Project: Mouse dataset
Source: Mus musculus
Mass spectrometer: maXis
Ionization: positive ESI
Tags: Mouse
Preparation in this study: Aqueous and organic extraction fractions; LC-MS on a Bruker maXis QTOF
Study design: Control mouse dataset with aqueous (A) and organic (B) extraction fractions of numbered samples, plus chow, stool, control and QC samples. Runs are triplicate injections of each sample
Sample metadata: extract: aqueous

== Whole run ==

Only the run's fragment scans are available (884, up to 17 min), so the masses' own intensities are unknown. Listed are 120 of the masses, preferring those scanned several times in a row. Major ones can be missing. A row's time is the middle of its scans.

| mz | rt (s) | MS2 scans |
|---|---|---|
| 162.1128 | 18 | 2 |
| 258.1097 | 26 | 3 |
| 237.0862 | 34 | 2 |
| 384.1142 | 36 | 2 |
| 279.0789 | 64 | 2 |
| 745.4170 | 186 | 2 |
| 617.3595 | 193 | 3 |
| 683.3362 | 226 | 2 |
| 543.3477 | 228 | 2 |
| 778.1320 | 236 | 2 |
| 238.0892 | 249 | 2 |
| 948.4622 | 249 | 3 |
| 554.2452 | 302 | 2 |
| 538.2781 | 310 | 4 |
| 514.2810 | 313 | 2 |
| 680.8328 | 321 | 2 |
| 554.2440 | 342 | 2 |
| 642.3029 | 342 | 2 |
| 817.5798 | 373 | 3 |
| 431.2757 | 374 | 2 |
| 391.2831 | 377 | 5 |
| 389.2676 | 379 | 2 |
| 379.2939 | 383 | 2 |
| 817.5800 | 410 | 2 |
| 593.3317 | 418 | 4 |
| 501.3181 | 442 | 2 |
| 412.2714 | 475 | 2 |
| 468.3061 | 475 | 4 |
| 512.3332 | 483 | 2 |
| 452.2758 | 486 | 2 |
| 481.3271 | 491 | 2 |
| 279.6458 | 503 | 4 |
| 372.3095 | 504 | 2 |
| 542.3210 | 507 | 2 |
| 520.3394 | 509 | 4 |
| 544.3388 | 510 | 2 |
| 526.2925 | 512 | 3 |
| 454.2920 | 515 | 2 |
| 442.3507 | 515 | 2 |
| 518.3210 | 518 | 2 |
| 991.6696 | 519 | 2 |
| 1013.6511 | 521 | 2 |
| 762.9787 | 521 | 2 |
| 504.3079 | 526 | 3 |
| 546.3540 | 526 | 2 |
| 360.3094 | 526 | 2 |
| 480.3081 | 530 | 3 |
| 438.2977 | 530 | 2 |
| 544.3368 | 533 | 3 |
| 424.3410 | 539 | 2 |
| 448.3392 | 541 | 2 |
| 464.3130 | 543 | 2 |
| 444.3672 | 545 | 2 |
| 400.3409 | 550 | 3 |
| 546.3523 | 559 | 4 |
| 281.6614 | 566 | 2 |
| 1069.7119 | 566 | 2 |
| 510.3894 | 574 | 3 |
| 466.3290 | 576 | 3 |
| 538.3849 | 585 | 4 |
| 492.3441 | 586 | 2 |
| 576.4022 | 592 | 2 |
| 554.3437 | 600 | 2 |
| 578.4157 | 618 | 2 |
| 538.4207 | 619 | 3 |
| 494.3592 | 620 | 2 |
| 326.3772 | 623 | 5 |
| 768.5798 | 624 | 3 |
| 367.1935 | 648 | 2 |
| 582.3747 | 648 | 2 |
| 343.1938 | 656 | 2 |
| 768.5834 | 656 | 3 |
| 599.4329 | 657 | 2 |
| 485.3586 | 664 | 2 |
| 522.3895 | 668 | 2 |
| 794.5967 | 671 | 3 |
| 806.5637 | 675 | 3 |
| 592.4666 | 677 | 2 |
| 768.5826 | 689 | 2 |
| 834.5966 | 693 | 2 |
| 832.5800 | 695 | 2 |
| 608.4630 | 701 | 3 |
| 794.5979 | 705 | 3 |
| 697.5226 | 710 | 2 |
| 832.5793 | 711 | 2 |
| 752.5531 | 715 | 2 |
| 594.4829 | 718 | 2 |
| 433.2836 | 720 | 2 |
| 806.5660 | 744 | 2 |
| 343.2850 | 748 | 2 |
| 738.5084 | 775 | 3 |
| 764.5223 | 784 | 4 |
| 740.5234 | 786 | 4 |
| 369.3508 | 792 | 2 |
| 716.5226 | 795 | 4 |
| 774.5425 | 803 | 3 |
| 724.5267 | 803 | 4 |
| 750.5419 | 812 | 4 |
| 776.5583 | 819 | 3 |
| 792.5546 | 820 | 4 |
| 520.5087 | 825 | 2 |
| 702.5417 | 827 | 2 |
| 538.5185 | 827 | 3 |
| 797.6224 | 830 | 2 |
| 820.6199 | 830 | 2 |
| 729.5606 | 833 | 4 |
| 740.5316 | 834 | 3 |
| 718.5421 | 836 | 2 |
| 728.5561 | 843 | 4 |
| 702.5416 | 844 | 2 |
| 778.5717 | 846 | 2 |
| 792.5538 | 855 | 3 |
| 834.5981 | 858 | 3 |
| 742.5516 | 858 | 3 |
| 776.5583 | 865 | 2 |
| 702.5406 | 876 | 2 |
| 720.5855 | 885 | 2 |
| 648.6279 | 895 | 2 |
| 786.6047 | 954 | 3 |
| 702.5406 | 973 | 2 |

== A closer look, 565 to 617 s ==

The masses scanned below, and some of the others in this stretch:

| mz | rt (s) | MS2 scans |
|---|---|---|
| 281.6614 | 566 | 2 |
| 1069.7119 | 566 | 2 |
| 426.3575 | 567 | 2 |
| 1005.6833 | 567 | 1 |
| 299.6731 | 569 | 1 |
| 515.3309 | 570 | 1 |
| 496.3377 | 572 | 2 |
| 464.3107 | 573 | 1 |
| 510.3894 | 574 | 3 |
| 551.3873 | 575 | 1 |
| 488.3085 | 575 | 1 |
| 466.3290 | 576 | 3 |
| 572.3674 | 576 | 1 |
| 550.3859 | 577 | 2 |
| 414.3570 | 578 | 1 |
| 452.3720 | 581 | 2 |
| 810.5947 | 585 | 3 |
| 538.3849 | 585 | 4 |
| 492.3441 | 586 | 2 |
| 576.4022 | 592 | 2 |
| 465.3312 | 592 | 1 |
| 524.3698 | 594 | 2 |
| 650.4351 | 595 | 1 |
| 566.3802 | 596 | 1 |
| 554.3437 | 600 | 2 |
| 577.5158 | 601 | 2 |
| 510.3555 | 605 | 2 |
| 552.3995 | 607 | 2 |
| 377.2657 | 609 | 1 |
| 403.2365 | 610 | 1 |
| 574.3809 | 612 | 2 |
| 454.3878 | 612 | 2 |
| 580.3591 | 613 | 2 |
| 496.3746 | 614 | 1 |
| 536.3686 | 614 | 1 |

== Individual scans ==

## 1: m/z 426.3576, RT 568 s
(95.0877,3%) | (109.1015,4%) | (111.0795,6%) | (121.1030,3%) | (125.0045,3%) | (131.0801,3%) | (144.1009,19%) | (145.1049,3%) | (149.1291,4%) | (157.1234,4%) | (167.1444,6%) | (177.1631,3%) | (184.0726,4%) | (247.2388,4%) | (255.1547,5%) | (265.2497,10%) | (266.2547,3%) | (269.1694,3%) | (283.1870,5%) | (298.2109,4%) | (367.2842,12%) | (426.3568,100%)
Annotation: Ion formula C25H48NO4+; adduct and structure open.

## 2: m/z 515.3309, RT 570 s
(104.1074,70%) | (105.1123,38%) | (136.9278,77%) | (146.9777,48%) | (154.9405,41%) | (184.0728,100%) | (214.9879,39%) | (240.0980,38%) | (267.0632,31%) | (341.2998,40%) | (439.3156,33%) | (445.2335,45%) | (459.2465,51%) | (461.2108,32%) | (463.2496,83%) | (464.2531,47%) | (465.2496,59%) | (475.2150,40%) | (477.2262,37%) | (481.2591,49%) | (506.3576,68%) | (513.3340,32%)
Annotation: Small ions: 105.1123 C3H13N4+, 104.1074 C5H14NO+.

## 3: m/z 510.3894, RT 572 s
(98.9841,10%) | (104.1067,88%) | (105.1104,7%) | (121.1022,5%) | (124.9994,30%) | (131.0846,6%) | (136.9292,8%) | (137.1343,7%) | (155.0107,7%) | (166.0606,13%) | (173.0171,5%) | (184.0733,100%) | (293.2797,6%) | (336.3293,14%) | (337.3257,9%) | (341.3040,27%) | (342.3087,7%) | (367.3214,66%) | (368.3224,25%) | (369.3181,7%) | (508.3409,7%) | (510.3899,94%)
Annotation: C26H57NO6P+; most likely C26H56NO6P as [M+H]+. No structure assigned. Class: Glycerophospholipids.
Peaks: 367.3214 C23H43O3+; 341.3040 C21H41O3+; 155.0107 C3H8O5P+; 131.0846 C10H11+; 124.9994 C2H6O4P+; 104.1067 C5H14NO+; 98.9841 H4O4P+

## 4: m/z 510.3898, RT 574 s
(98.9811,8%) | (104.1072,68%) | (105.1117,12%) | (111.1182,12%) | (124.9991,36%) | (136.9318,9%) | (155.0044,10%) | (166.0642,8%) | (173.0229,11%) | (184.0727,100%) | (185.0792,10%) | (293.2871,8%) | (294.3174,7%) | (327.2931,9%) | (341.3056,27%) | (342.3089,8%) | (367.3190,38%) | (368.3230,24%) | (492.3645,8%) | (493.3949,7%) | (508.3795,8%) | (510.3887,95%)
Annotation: C26H57NO6P+; most likely C26H56NO6P as [M+H]+. No structure assigned. Class: Glycerophospholipids.
Peaks: 510.3887 precursor; 367.3190 C23H43O3+; 341.3056 C21H41O3+; 124.9991 C2H6O4P+; 104.1072 C5H14NO+

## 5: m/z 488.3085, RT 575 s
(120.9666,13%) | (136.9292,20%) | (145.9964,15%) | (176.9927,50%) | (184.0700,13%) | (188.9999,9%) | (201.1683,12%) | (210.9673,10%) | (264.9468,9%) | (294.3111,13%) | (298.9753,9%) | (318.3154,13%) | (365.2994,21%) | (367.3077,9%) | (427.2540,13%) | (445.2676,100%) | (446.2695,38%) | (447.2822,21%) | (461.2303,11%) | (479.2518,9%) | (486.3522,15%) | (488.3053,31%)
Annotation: A weak lead: LPE O-18:1, C23H48NO6P, [M+Na]+.
Peaks: 488.3053 precursor; 447.2822 C21H45NaO6P+ loss of C2H3N; 445.2676 C21H43NaO6P+ loss of C2H5N; 365.2994 C21H42NaO3+; 318.3154 C22H40N+; 176.9927 C3H7NaO5P+; 145.9964 C2H6NNaO3P+

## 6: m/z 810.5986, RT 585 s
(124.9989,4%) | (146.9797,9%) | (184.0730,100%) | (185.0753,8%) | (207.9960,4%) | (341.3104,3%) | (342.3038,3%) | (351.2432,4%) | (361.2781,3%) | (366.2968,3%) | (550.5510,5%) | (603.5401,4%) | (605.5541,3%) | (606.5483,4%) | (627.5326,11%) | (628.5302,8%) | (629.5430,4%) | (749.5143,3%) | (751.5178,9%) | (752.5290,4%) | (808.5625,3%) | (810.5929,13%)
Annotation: Likely the lipid PC 38:4 (C46H84NO8P, [M+H]+).
Peaks: 810.5929 precursor; 628.5302 C40H70NO4+; 627.5326 C41H71O4+; 550.5510 C36H72NO2+

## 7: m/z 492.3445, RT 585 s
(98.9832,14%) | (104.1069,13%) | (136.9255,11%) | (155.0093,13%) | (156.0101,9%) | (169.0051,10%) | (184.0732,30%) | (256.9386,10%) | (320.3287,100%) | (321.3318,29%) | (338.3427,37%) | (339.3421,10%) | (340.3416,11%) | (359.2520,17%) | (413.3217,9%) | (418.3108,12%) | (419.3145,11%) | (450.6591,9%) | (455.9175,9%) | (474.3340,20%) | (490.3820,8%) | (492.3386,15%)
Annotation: Tentative composition C25H51NO6P+.
Peaks: 492.3386 precursor; 474.3340 C25H49NO5P+ loss of H2O; 338.3427 C22H44NO+; 320.3287 C22H42N+; 169.0051 C7H6O3P+; 155.0093 C3H8O5P+; 104.1069 C5H14NO+; 98.9832 H4O4P+

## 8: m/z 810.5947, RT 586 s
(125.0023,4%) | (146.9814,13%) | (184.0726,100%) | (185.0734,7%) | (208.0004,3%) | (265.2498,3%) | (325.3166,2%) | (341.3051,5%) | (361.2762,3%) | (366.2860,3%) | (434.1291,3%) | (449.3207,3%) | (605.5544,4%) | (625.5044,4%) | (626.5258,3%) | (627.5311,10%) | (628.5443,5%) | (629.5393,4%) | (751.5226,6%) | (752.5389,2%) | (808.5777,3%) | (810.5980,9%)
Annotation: Likely the lipid PC 38:4 (C46H84NO8P, [M+H]+). This scan alone may not settle the call.
Peaks: 810.5980 precursor; 751.5226 C43H76O8P+ loss of C3H9N; 627.5311 C41H71O4+; 341.3051 C21H41O3+

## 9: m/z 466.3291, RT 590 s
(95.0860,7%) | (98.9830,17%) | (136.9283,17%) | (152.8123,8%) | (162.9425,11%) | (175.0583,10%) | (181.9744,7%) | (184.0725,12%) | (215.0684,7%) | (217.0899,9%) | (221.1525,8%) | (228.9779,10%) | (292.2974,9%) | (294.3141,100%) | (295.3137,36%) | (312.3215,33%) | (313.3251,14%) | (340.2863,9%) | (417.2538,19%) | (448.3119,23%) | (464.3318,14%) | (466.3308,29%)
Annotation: This mass peaks at the same time as that of scan 5, and together they fit one molecule, C23H48NO6P, as [M+Na]+ there and [M+H]+ here. A weak lead: LPE O-18:1, C23H48NO6P, [M+H]+.

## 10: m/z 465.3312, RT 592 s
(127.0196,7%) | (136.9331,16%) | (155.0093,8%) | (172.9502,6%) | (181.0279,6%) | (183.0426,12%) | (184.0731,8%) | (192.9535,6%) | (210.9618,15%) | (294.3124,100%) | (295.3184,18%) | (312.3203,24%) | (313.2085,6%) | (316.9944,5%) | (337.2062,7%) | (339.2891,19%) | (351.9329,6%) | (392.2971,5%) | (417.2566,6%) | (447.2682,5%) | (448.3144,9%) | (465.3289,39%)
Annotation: Ion formula C29H46NaO3+; adduct and structure open. This ion alone may not settle the call.

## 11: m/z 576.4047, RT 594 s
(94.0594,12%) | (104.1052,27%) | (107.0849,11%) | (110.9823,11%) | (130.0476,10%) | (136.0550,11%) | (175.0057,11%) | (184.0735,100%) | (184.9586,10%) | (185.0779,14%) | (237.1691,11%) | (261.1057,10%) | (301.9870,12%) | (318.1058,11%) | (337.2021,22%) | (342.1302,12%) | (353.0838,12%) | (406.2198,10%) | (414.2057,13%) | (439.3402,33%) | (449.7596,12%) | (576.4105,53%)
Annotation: Tentative composition C30H59NO7P+. This scan alone may not settle the call.

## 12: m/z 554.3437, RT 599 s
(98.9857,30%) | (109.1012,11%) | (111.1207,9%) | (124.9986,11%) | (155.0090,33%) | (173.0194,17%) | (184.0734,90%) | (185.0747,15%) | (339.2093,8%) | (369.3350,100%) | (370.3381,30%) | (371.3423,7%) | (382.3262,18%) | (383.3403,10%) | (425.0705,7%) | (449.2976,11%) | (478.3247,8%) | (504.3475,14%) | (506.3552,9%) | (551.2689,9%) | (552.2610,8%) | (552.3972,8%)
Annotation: A weak lead: LPS 20:0, C26H52NO9P, [M+H]+.
Peaks: 478.3247 C24H49NO6P+ loss of C2H4O3; 369.3350 C23H45O3+; 173.0194 C3H10O6P+; 155.0090 C3H8O5P+; 124.9986 C2H6O4P+; 109.1012 C8H13+

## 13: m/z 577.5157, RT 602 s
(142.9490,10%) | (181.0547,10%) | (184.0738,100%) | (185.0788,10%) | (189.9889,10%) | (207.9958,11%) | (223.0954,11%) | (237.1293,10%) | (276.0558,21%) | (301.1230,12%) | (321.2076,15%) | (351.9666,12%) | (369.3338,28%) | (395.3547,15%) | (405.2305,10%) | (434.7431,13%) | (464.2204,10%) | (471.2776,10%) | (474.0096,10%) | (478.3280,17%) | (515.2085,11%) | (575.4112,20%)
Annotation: Ranked ion formulas (unconfirmed): C37H69O4+, score 0.19.

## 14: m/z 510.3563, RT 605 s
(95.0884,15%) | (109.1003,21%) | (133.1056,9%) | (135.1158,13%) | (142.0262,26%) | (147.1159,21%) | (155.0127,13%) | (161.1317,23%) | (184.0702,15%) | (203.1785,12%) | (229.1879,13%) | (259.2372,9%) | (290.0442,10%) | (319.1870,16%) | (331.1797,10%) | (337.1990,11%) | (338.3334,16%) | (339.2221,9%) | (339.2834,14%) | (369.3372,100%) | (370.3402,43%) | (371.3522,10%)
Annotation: Tentative composition C25H53NO7P+. This scan alone may not settle the call.
Peaks: 371.3522 C23H47O3+; 369.3372 C23H45O3+; 203.1785 C15H23+; 161.1317 C12H17+; 147.1159 C11H15+; 142.0262 C2H9NO4P+; 135.1158 C10H15+; 109.1003 C8H13+

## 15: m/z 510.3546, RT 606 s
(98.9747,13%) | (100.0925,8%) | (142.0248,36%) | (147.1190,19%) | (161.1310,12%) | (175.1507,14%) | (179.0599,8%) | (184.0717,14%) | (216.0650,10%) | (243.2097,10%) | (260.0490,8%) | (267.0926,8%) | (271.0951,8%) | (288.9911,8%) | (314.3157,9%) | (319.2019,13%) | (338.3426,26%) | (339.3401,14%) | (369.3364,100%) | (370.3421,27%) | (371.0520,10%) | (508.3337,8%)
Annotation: Tentative composition C25H53NO7P+. Class: Glycerophospholipids.
Peaks: 369.3364 C23H45O3+; 338.3426 C22H44NO+; 319.2019 C16H32O4P+; 243.2097 C18H27+; 161.1310 C12H17+; 142.0248 C2H9NO4P+

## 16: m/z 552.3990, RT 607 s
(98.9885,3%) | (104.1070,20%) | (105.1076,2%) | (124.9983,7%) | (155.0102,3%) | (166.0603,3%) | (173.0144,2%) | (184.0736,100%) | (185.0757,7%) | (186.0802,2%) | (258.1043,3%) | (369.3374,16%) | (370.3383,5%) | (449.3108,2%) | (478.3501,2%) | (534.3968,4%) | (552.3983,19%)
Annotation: [M+H]+ of LPC 20:0, C28H58NO7P (rule-based lipid annotation).
Peaks: 552.3983 precursor; 104.1070 C5H14NO+

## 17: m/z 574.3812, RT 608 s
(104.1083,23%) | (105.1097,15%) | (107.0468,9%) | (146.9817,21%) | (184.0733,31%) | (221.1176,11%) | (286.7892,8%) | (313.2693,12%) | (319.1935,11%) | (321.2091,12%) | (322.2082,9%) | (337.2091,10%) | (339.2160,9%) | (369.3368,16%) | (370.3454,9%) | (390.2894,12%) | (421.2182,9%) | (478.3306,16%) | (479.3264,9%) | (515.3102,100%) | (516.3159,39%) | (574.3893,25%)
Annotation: Elutes with scan 16, and together they fit one molecule, C28H58NO7P, as [M+H]+ there and [M+Na]+ here. A weak lead: LPC 20:0, C28H58NO7P, [M+Na]+.
Peaks: 574.3893 precursor; 515.3102 C25H49NaO7P+ loss of C3H9N; 478.3306 C24H49NO6P+ loss of C4H9NaO; 369.3368 C23H45O3+; 221.1176 C13H17O3+; 146.9817 C2H5NaO4P+; 107.0468 C5H8NaO+

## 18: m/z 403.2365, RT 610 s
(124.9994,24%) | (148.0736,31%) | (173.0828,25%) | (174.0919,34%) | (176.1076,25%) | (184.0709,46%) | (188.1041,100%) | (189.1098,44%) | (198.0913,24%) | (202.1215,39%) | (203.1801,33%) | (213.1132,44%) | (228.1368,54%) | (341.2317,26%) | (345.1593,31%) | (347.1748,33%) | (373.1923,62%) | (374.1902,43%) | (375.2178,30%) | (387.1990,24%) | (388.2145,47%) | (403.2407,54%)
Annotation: Neutral losses: C4H8 to 347.1748.

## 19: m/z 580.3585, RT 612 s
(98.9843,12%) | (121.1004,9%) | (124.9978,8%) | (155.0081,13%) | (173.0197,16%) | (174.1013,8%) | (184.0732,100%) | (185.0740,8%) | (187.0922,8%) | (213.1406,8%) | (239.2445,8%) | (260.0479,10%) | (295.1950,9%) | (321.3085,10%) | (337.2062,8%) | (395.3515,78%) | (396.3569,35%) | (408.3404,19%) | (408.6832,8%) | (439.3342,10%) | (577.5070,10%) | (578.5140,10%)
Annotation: Tentative composition C28H55NO9P+. Class: Glycerophospholipids.
Peaks: 439.3342 C26H48O3P+; 395.3515 C25H47O3+; 173.0197 C3H10O6P+; 121.1004 C9H13+; 98.9843 H4O4P+

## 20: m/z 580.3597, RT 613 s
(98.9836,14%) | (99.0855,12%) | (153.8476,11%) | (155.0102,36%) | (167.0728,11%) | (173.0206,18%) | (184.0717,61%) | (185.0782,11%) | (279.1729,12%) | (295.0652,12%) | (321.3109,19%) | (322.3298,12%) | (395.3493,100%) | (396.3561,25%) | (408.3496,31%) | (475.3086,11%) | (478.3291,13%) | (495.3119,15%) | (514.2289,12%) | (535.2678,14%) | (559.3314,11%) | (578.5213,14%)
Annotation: Tentative composition C28H55NO9P+. Class: Glycerophospholipids.
Peaks: 495.3119 C27H46NO5P+•; 478.3291 C24H49NO6P+; 395.3493 C25H47O3+; 173.0206 C3H10O6P+; 167.0728 C12H9N+•; 155.0102 C3H8O5P+; 98.9836 H4O4P+

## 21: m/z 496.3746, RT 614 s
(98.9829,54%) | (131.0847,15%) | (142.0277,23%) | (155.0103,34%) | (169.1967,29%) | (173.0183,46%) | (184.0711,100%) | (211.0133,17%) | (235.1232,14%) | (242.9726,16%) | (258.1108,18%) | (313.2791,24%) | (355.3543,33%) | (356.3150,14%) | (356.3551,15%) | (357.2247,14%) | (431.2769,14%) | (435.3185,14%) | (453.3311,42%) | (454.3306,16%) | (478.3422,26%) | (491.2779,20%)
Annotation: Tentative composition C25H55NO6P+.

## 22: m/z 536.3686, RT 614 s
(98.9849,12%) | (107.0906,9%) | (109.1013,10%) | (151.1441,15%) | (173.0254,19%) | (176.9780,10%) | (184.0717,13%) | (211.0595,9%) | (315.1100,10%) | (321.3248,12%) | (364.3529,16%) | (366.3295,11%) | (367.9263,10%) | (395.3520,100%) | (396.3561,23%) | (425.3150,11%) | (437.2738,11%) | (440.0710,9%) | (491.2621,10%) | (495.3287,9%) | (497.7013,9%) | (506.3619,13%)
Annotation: Tentative composition C27H55NO7P+. Class: Glycerophospholipids.
Peaks: 506.3619 C26H53NO6P+ loss of CH2O; 425.3150 C25H46O3P+; 395.3520 C25H47O3+; 109.1013 C8H13+; 98.9849 H4O4P+

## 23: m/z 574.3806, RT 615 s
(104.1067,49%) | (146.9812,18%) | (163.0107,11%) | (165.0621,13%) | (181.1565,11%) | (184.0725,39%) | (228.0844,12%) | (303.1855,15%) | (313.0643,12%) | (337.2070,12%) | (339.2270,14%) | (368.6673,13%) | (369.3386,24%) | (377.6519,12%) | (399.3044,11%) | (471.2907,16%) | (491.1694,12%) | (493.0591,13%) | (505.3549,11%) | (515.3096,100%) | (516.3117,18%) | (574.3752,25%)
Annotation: Elutes with scan 16, and together they fit one molecule, C28H58NO7P, as [M+H]+ there and [M+Na]+ here. A weak lead: LPC 20:0, C28H58NO7P, [M+Na]+.
Peaks: 515.3096 C25H49NaO7P+ loss of C3H9N; 369.3386 C26H43N+•; 339.2270 C16H36O5P+; 181.1565 C10H22NaO+; 146.9812 C2H5NaO4P+; 104.1067 C5H14NO+

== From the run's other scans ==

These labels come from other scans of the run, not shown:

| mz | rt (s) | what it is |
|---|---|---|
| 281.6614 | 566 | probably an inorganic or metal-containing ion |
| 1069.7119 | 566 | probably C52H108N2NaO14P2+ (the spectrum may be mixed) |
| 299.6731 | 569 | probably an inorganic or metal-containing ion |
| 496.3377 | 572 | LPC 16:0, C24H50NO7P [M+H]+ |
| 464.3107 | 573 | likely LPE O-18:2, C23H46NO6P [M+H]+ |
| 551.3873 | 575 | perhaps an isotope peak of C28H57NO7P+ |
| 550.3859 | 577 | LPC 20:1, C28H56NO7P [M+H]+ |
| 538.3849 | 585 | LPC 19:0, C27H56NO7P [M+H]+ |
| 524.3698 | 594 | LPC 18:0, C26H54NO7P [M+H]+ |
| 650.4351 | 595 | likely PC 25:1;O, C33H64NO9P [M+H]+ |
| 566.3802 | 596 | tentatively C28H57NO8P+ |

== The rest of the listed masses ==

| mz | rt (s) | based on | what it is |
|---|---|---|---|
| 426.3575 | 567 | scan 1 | probably C25H48NO4+ |
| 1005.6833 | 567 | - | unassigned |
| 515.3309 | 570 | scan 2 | unassigned |
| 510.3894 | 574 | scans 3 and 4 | probably C26H56NO6P [M+H]+ |
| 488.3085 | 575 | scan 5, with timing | probably [M+Na]+ of the molecule that gives 466.3290 (tentatively LPE O-18:1) |
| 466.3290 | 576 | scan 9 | tentatively LPE O-18:1, C23H48NO6P [M+H]+ |
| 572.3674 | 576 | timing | probably [M+Na]+ of the molecule that gives 550.3859 (LPC 20:1) |
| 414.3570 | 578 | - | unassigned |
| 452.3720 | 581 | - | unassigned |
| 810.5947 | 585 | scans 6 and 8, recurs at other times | likely PC 38:4, C46H84NO8P [M+H]+ (perhaps background, or a peak's tail) |
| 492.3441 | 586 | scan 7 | tentatively C25H51NO6P+ |
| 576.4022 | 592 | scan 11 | tentatively C30H59NO7P+ |
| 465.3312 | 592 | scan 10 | probably C29H46NaO3+ |
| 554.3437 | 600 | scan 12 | tentatively LPS 20:0, C26H52NO9P [M+H]+ |
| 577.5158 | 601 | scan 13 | unassigned |
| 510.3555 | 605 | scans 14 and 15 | tentatively C25H53NO7P+ |
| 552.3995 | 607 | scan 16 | LPC 20:0, C28H58NO7P [M+H]+ |
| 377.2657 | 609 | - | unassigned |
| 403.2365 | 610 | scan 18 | unassigned |
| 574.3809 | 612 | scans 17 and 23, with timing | probably [M+Na]+ of the molecule that gives 552.3995 (LPC 20:0) |
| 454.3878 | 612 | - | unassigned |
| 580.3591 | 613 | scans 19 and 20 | tentatively C28H55NO9P+ |
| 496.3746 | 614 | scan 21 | tentatively C25H55NO6P+ |
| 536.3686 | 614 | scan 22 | tentatively C27H55NO7P+ |

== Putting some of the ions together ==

- At 576 s, 2 masses probably come from one molecule, tentatively LPE O-18:1 (C23H48NO6P): 466.3290 [M+H]+ and 488.3085 [M+Na]+.
- At 577 s, 2 masses probably come from one molecule, LPC 20:1 (C28H56NO7P): 550.3859 [M+H]+ and 572.3674 [M+Na]+.
- At 607 s, 2 masses probably come from one molecule, LPC 20:0 (C28H58NO7P): 552.3995 [M+H]+ and 574.3809 [M+Na]+.